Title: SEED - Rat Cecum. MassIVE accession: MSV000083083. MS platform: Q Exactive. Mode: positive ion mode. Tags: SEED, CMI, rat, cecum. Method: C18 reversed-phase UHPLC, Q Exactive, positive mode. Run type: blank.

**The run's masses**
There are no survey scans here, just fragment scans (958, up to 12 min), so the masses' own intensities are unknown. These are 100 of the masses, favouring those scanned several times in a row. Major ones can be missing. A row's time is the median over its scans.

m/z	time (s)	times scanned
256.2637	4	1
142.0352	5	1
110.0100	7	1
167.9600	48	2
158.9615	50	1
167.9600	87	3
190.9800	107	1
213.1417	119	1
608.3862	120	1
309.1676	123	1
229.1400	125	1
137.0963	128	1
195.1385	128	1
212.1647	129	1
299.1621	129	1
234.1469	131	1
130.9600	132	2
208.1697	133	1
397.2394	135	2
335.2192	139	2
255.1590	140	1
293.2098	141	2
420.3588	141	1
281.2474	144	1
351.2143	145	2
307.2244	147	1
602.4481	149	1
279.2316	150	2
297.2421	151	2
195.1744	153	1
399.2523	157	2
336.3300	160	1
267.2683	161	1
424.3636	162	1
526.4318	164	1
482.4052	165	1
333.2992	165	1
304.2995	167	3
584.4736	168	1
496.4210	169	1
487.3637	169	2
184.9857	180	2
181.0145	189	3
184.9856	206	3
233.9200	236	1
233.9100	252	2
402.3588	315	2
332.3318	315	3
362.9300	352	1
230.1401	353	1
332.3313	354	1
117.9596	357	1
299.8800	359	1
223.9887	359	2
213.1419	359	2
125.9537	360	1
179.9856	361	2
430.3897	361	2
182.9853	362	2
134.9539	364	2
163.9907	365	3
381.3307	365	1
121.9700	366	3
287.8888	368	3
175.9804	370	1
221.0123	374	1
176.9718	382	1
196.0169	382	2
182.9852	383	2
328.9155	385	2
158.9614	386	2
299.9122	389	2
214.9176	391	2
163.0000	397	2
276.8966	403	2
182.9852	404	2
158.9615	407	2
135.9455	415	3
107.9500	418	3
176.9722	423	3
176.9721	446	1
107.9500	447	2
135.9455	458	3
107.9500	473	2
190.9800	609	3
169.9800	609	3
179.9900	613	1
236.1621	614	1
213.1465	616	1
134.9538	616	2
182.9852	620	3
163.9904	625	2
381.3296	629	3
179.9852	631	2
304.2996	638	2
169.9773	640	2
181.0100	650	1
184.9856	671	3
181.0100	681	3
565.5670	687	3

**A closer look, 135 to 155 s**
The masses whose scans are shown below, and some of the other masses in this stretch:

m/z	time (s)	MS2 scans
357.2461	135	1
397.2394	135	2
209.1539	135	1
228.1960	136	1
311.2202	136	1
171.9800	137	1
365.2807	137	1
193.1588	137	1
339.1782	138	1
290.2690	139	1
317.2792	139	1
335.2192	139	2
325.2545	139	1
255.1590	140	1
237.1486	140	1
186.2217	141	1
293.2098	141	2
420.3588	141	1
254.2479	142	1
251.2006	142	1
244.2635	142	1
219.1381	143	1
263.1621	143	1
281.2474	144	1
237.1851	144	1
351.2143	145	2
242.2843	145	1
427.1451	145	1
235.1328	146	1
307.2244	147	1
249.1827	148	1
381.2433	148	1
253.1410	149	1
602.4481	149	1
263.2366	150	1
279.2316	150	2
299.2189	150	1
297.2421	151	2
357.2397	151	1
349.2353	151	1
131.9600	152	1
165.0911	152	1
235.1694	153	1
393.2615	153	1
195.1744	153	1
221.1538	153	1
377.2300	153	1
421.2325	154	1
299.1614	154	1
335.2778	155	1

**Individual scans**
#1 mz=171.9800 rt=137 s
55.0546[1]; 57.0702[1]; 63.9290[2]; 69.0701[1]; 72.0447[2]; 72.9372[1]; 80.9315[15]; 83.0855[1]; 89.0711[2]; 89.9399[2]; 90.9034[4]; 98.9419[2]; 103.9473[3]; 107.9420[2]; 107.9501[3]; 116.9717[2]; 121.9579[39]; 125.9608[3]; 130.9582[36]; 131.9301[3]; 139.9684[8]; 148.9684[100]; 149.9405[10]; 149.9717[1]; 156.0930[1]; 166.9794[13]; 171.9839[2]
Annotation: Likely inorganic or metal-containing ion.

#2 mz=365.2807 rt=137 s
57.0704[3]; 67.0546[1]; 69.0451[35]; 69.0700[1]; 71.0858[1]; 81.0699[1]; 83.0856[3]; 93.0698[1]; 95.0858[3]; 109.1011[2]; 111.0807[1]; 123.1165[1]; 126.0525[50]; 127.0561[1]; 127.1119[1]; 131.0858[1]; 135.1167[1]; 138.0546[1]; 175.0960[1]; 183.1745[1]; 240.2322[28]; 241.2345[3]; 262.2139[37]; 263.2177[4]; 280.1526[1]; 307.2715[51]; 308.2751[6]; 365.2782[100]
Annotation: No confident formula. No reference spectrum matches.

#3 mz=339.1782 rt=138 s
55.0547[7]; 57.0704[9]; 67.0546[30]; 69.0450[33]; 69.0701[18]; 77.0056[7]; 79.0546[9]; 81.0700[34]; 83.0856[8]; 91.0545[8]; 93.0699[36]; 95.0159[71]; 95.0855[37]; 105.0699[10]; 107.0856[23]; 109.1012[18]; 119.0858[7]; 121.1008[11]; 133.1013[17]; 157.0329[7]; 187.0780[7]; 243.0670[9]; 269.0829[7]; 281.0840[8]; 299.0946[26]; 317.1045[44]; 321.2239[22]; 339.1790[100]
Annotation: No confident formula. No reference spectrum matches.

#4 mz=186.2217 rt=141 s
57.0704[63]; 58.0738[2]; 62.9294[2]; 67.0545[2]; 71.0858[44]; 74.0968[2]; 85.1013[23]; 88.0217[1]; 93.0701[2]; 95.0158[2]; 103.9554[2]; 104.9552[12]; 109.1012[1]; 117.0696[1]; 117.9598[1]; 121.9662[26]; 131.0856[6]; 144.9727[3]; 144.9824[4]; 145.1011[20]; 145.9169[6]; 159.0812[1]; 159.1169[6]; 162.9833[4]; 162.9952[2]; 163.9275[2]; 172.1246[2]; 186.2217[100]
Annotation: Best ion formula, uncertain: C12H28N+. This spectrum alone may not be enough to confirm it.
Annotated peaks:
- 186.2217: C12H28N+ (precursor)
- 85.1013: C6H13+
- 71.0858: C5H11+
- 57.0704: C4H9+

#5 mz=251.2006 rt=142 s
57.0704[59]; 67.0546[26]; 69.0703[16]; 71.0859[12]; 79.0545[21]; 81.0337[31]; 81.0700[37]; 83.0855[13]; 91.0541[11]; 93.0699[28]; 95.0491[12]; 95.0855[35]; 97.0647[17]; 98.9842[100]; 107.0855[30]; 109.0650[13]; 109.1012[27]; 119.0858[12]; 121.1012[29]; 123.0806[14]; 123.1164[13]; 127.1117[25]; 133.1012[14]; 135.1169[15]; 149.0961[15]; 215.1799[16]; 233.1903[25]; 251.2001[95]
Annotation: The ion is C16H27O2+. Class: Fatty Acyls.
Annotated peaks:
- 251.2001: C16H27O2+ (precursor)
- 233.1903: C16H25O+
- 215.1799: C16H23+
- 149.0961: C10H13O+
- 135.1169: C10H15+
- 133.1012: C10H13+
- 127.1117: C8H15O+
- 123.1164: C9H15+
- 123.0806: C8H11O+
- 121.1012: C9H13+
- 119.0858: C9H11+
- 109.1012: C8H13+
- 109.0650: C7H9O+
- 107.0855: C8H11+
- 97.0647: C6H9O+
- 95.0855: C7H11+
- 95.0491: C6H7O+
- 93.0699: C7H9+
- 91.0541: C7H7+
- 83.0855: C6H11+
- 81.0700: C6H9+
- 81.0337: C5H5O+
- 79.0545: C6H7+
- 71.0859: C5H11+
- 69.0703: C5H9+
- 67.0546: C5H7+
- 57.0704: C4H9+

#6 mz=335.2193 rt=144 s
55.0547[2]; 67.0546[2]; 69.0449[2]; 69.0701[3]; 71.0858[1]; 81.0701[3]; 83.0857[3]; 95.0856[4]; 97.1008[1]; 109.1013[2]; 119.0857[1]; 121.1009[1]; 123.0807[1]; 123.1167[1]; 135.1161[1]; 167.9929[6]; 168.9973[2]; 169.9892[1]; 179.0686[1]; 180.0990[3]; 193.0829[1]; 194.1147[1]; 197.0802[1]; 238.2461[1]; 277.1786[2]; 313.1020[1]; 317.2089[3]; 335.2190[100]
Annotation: Best ion formula, uncertain: C18H32NaO4+. This ion alone may not settle the call.
Annotated peaks:
- 335.2190: C18H32NaO4+ (precursor)
- 317.2089: C18H30NaO3+
- 193.0829: C9H14NaO3+
- 179.0686: C8H12NaO3+
- 135.1161: C10H15+
- 123.1167: C9H15+
- 123.0807: C8H11O+
- 121.1009: C9H13+
- 119.0857: C9H11+
- 109.1013: C8H13+
- 97.1008: C7H13+
- 95.0856: C7H11+
- 83.0857: C6H11+
- 81.0701: C6H9+
- 71.0858: C5H11+
- 69.0701: C5H9+
- 67.0546: C5H7+
- 55.0547: C4H7+

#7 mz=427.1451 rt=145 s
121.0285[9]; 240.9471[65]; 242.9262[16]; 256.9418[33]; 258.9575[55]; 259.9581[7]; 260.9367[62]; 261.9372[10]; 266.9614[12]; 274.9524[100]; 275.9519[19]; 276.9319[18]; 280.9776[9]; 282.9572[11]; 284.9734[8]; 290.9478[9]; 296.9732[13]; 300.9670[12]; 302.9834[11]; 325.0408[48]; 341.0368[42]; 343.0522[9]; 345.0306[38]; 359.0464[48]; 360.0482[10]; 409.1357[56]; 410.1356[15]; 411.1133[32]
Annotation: Precursor loses H2O to 409.1357. No confident formula. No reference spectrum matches.

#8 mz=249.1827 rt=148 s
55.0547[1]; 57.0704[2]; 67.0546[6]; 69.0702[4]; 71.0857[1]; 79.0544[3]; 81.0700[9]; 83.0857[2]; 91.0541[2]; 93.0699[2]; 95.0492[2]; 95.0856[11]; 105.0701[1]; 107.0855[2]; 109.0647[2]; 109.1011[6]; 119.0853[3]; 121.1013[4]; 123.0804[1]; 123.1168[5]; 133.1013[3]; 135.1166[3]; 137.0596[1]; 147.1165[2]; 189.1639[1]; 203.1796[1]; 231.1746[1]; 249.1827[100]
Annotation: C14H26NaO2+; most likely C14H26O2 as [M+Na]+. No structure assigned. This ion alone may not settle the call.
Annotated peaks:
- 249.1827: C14H26NaO2+ (precursor)
- 189.1639: C14H21+
- 147.1165: C11H15+
- 135.1166: C10H15+
- 133.1013: C10H13+
- 123.1168: C9H15+
- 123.0804: C8H11O+
- 121.1013: C9H13+
- 119.0853: C9H11+
- 109.1011: C8H13+
- 109.0647: C7H9O+
- 107.0855: C8H11+
- 105.0701: C8H9+
- 95.0856: C7H11+
- 95.0492: C6H7O+
- 93.0699: C7H9+
- 91.0541: C7H7+
- 83.0857: C6H11+
- 81.0700: C6H9+
- 79.0544: C6H7+
- 71.0857: C5H11+
- 69.0702: C5H9+
- 67.0546: C5H7+
- 57.0704: C4H9+
- 55.0547: C4H7+

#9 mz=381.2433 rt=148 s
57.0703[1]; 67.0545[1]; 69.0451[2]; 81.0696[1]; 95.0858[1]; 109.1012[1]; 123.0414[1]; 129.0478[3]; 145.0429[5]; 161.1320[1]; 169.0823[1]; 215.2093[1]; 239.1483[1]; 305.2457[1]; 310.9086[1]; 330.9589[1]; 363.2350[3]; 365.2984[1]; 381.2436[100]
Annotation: No confident formula. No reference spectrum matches.

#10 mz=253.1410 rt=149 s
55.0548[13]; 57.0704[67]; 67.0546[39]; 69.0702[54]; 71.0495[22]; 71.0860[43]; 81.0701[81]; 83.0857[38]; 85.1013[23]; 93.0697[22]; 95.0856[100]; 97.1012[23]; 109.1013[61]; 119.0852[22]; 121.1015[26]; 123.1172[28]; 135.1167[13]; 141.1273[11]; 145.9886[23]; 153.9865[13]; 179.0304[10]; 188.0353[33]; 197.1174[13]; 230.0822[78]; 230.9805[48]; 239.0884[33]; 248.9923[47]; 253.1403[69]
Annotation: Best ion formula, uncertain: C12H22NaO4+.
Annotated peaks:
- 253.1403: C12H22NaO4+ (precursor)
- 197.1174: C11H17O3+
- 141.1273: C9H17O+
- 135.1167: C10H15+
- 123.1172: C9H15+
- 121.1015: C9H13+
- 119.0852: C9H11+
- 109.1013: C8H13+
- 97.1012: C7H13+
- 95.0856: C7H11+
- 93.0697: C7H9+
- 85.1013: C6H13+
- 83.0857: C6H11+
- 81.0701: C6H9+
- 71.0860: C5H11+
- 71.0495: C4H7O+
- 69.0702: C5H9+
- 67.0546: C5H7+
- 57.0704: C4H9+
- 55.0548: C4H7+

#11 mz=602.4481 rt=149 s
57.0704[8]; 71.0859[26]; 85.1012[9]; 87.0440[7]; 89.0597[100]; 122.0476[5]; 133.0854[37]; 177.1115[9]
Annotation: Tentatively CCCCCCCCCOCCOCCOCCOCCOCCOCCOCCOCCOCCOCCO (C29H60O11, [M+NH4]+). Class: Organooxygen compounds.
Annotated peaks:
- 177.1115: C8H17O4+
- 133.0854: C6H13O3+
- 89.0597: C4H9O2+
- 87.0440: C4H7O2+
- 85.1012: C6H13+
- 71.0859: C5H11+
- 57.0704: C4H9+
Candidates for C29H60O11 [M+NH4]+, with the chance of each:
- 0.59 CCCCCCCCCOCCOCCOCCOCCOCCOCCOCCOCCOCCOCCO
- 0.41 none of these

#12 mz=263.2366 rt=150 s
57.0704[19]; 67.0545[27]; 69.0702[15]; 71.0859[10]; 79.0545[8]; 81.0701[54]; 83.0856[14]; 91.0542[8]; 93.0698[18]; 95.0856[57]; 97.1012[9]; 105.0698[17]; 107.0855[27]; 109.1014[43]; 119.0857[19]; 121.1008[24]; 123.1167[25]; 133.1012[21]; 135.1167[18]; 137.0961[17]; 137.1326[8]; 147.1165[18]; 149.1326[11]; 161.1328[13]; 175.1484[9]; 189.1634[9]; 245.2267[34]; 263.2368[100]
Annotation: The ion is C18H31O+. Class: Fatty Acyls.
Annotated peaks:
- 263.2368: C18H31O+ (precursor)
- 245.2267: C18H29+
- 189.1634: C14H21+
- 175.1484: C13H19+
- 161.1328: C12H17+
- 149.1326: C11H17+
- 147.1165: C11H15+
- 137.1326: C10H17+
- 137.0961: C9H13O+
- 135.1167: C10H15+
- 133.1012: C10H13+
- 123.1167: C9H15+
- 121.1008: C9H13+
- 119.0857: C9H11+
- 109.1014: C8H13+
- 107.0855: C8H11+
- 105.0698: C8H9+
- 97.1012: C7H13+
- 95.0856: C7H11+
- 93.0698: C7H9+
- 91.0542: C7H7+
- 83.0856: C6H11+
- 81.0701: C6H9+
- 79.0545: C6H7+
- 71.0859: C5H11+
- 69.0702: C5H9+
- 67.0545: C5H7+
- 57.0704: C4H9+

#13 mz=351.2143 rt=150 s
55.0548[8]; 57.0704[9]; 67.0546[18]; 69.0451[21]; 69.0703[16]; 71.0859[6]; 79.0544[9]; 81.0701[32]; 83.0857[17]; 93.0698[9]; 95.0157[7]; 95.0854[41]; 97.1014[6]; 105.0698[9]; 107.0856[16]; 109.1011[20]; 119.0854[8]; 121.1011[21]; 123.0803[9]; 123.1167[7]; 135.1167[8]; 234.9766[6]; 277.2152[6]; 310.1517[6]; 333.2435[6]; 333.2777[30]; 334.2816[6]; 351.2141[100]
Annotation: Best ion formula, uncertain: C18H32NaO5+.
Annotated peaks:
- 351.2141: C18H32NaO5+ (precursor)
- 135.1167: C10H15+
- 123.1167: C9H15+
- 123.0803: C8H11O+
- 121.1011: C9H13+
- 119.0854: C9H11+
- 109.1011: C8H13+
- 107.0856: C8H11+
- 105.0698: C8H9+
- 97.1014: C7H13+
- 95.0854: C7H11+
- 93.0698: C7H9+
- 83.0857: C6H11+
- 81.0701: C6H9+
- 79.0544: C6H7+
- 71.0859: C5H11+
- 69.0703: C5H9+
- 67.0546: C5H7+
- 57.0704: C4H9+
- 55.0548: C4H7+

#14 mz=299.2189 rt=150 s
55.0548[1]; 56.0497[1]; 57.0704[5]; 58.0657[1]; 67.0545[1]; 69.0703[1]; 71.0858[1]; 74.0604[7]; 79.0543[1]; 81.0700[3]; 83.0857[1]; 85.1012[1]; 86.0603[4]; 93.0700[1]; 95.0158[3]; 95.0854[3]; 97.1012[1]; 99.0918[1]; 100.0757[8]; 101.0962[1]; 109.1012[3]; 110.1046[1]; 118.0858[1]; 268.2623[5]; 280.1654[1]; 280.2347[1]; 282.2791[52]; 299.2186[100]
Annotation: No confident formula. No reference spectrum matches.

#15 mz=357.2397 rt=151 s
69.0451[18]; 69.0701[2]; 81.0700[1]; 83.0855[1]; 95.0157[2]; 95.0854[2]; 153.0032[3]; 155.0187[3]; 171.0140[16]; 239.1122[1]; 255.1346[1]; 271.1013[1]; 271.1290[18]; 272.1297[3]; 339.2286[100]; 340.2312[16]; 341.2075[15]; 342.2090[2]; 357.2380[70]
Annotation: Precursor loses H2O to 339.2286. Tentative formulas, best first: C18H33N2O5+, score 0.27. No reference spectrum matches.

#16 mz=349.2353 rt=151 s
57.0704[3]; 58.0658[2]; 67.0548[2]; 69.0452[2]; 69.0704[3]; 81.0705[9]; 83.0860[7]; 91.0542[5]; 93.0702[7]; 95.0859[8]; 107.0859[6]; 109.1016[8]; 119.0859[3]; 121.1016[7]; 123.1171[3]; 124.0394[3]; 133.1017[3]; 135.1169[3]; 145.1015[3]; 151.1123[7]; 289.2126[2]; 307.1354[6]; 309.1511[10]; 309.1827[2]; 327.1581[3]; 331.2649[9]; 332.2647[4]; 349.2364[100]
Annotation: No confident formula. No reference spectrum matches.

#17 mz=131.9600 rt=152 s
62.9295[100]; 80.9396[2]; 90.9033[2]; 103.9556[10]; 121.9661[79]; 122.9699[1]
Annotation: Likely inorganic or metal-containing ion.

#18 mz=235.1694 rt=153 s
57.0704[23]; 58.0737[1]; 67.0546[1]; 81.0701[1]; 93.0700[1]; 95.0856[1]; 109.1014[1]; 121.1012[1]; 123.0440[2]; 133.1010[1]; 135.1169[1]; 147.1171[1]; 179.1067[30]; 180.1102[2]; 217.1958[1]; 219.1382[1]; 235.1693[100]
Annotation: Tentatively 3,5-Ditert-butyl-4-hydroxybenzaldehyde, CC(C)(C)c1cc(C=O)cc(C(C)(C)C)c1O or a related isomer (C15H22O2, [M+H]+).
Annotated peaks:
- 235.1693: C15H23O2+ (precursor)
- 179.1067: C11H15O2+
- 123.0440: C7H7O2+
- 95.0856: C7H11+
- 81.0701: C6H9+
- 57.0704: C4H9+
Candidates for C15H22O2 [M+H]+, with the chance of each:
- 0.44 3,5-Ditert-butyl-4-hydroxybenzaldehyde, CC(C)(C)c1cc(C=O)cc(C(C)(C)C)c1O
- 0.06 3,5-Di-tert-butylsalicylaldehyde, CC(C)(C)c1cc(C=O)c(O)c(C(C)(C)C)c1
- 0.50 none of these

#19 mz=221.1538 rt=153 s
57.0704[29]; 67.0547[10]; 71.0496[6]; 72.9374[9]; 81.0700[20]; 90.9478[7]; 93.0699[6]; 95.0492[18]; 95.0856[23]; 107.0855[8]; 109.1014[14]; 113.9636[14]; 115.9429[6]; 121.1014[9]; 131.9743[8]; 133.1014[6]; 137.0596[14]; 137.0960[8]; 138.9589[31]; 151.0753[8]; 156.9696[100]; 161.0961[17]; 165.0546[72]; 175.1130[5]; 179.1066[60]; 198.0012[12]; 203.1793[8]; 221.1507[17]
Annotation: The ion is C14H21O2+.

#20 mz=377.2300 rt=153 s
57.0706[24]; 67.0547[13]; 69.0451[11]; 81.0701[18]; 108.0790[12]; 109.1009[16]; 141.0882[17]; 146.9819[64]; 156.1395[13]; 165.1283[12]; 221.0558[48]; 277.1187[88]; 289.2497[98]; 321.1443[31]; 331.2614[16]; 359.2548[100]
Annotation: No confident formula. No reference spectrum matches.

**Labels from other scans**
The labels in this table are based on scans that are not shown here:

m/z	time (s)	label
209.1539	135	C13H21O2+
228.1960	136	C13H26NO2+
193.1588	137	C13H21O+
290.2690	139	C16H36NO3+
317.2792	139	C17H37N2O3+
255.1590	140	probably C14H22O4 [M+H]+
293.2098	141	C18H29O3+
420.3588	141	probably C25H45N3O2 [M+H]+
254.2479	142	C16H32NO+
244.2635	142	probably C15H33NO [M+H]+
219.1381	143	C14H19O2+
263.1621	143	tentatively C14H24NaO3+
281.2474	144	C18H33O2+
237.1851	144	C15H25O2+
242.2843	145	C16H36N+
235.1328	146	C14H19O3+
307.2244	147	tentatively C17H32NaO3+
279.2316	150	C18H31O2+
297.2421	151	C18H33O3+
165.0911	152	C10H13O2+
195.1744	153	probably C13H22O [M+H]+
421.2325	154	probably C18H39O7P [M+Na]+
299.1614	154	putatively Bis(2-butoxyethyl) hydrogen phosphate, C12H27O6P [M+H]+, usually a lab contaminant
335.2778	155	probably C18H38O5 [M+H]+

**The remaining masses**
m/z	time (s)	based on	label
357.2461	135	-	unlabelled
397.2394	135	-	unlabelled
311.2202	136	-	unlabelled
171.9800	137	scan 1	probably an inorganic or metal-containing ion
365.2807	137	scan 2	unlabelled
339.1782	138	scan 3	unlabelled
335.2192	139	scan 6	tentatively C18H32NaO4+
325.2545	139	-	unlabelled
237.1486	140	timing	probably [M+H-H2O]+ of the molecule that gives 255.1590 (C14H22O4)
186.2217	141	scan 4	tentatively C12H28N+
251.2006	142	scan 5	C16H27O2+
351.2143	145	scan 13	tentatively C18H32NaO5+
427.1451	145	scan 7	unlabelled
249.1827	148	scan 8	probably C14H26O2 [M+Na]+
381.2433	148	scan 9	unlabelled
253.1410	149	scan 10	tentatively C12H22NaO4+
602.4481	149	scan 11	tentatively CCCCCCCCCOCCOCCOCCOCCOCCOCCOCCOCCOCCOCCO, C29H60O11 [M+NH4]+, usually a lab contaminant
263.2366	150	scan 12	C18H31O+
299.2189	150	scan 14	unlabelled
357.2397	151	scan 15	unlabelled
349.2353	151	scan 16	unlabelled
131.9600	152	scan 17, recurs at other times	probably an inorganic or metal-containing ion (perhaps background, or a peak's tail)
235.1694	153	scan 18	tentatively 3,5-Ditert-butyl-4-hydroxybenzaldehyde or an isomer, C15H22O2 [M+H]+, usually a lab contaminant
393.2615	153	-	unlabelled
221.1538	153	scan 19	probably C14H21O2+
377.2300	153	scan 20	unlabelled

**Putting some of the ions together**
- At 140 s, 2 masses probably come from one molecule, C14H22O4: 255.1590 [M+H]+ and 237.1486 [M+H-H2O]+.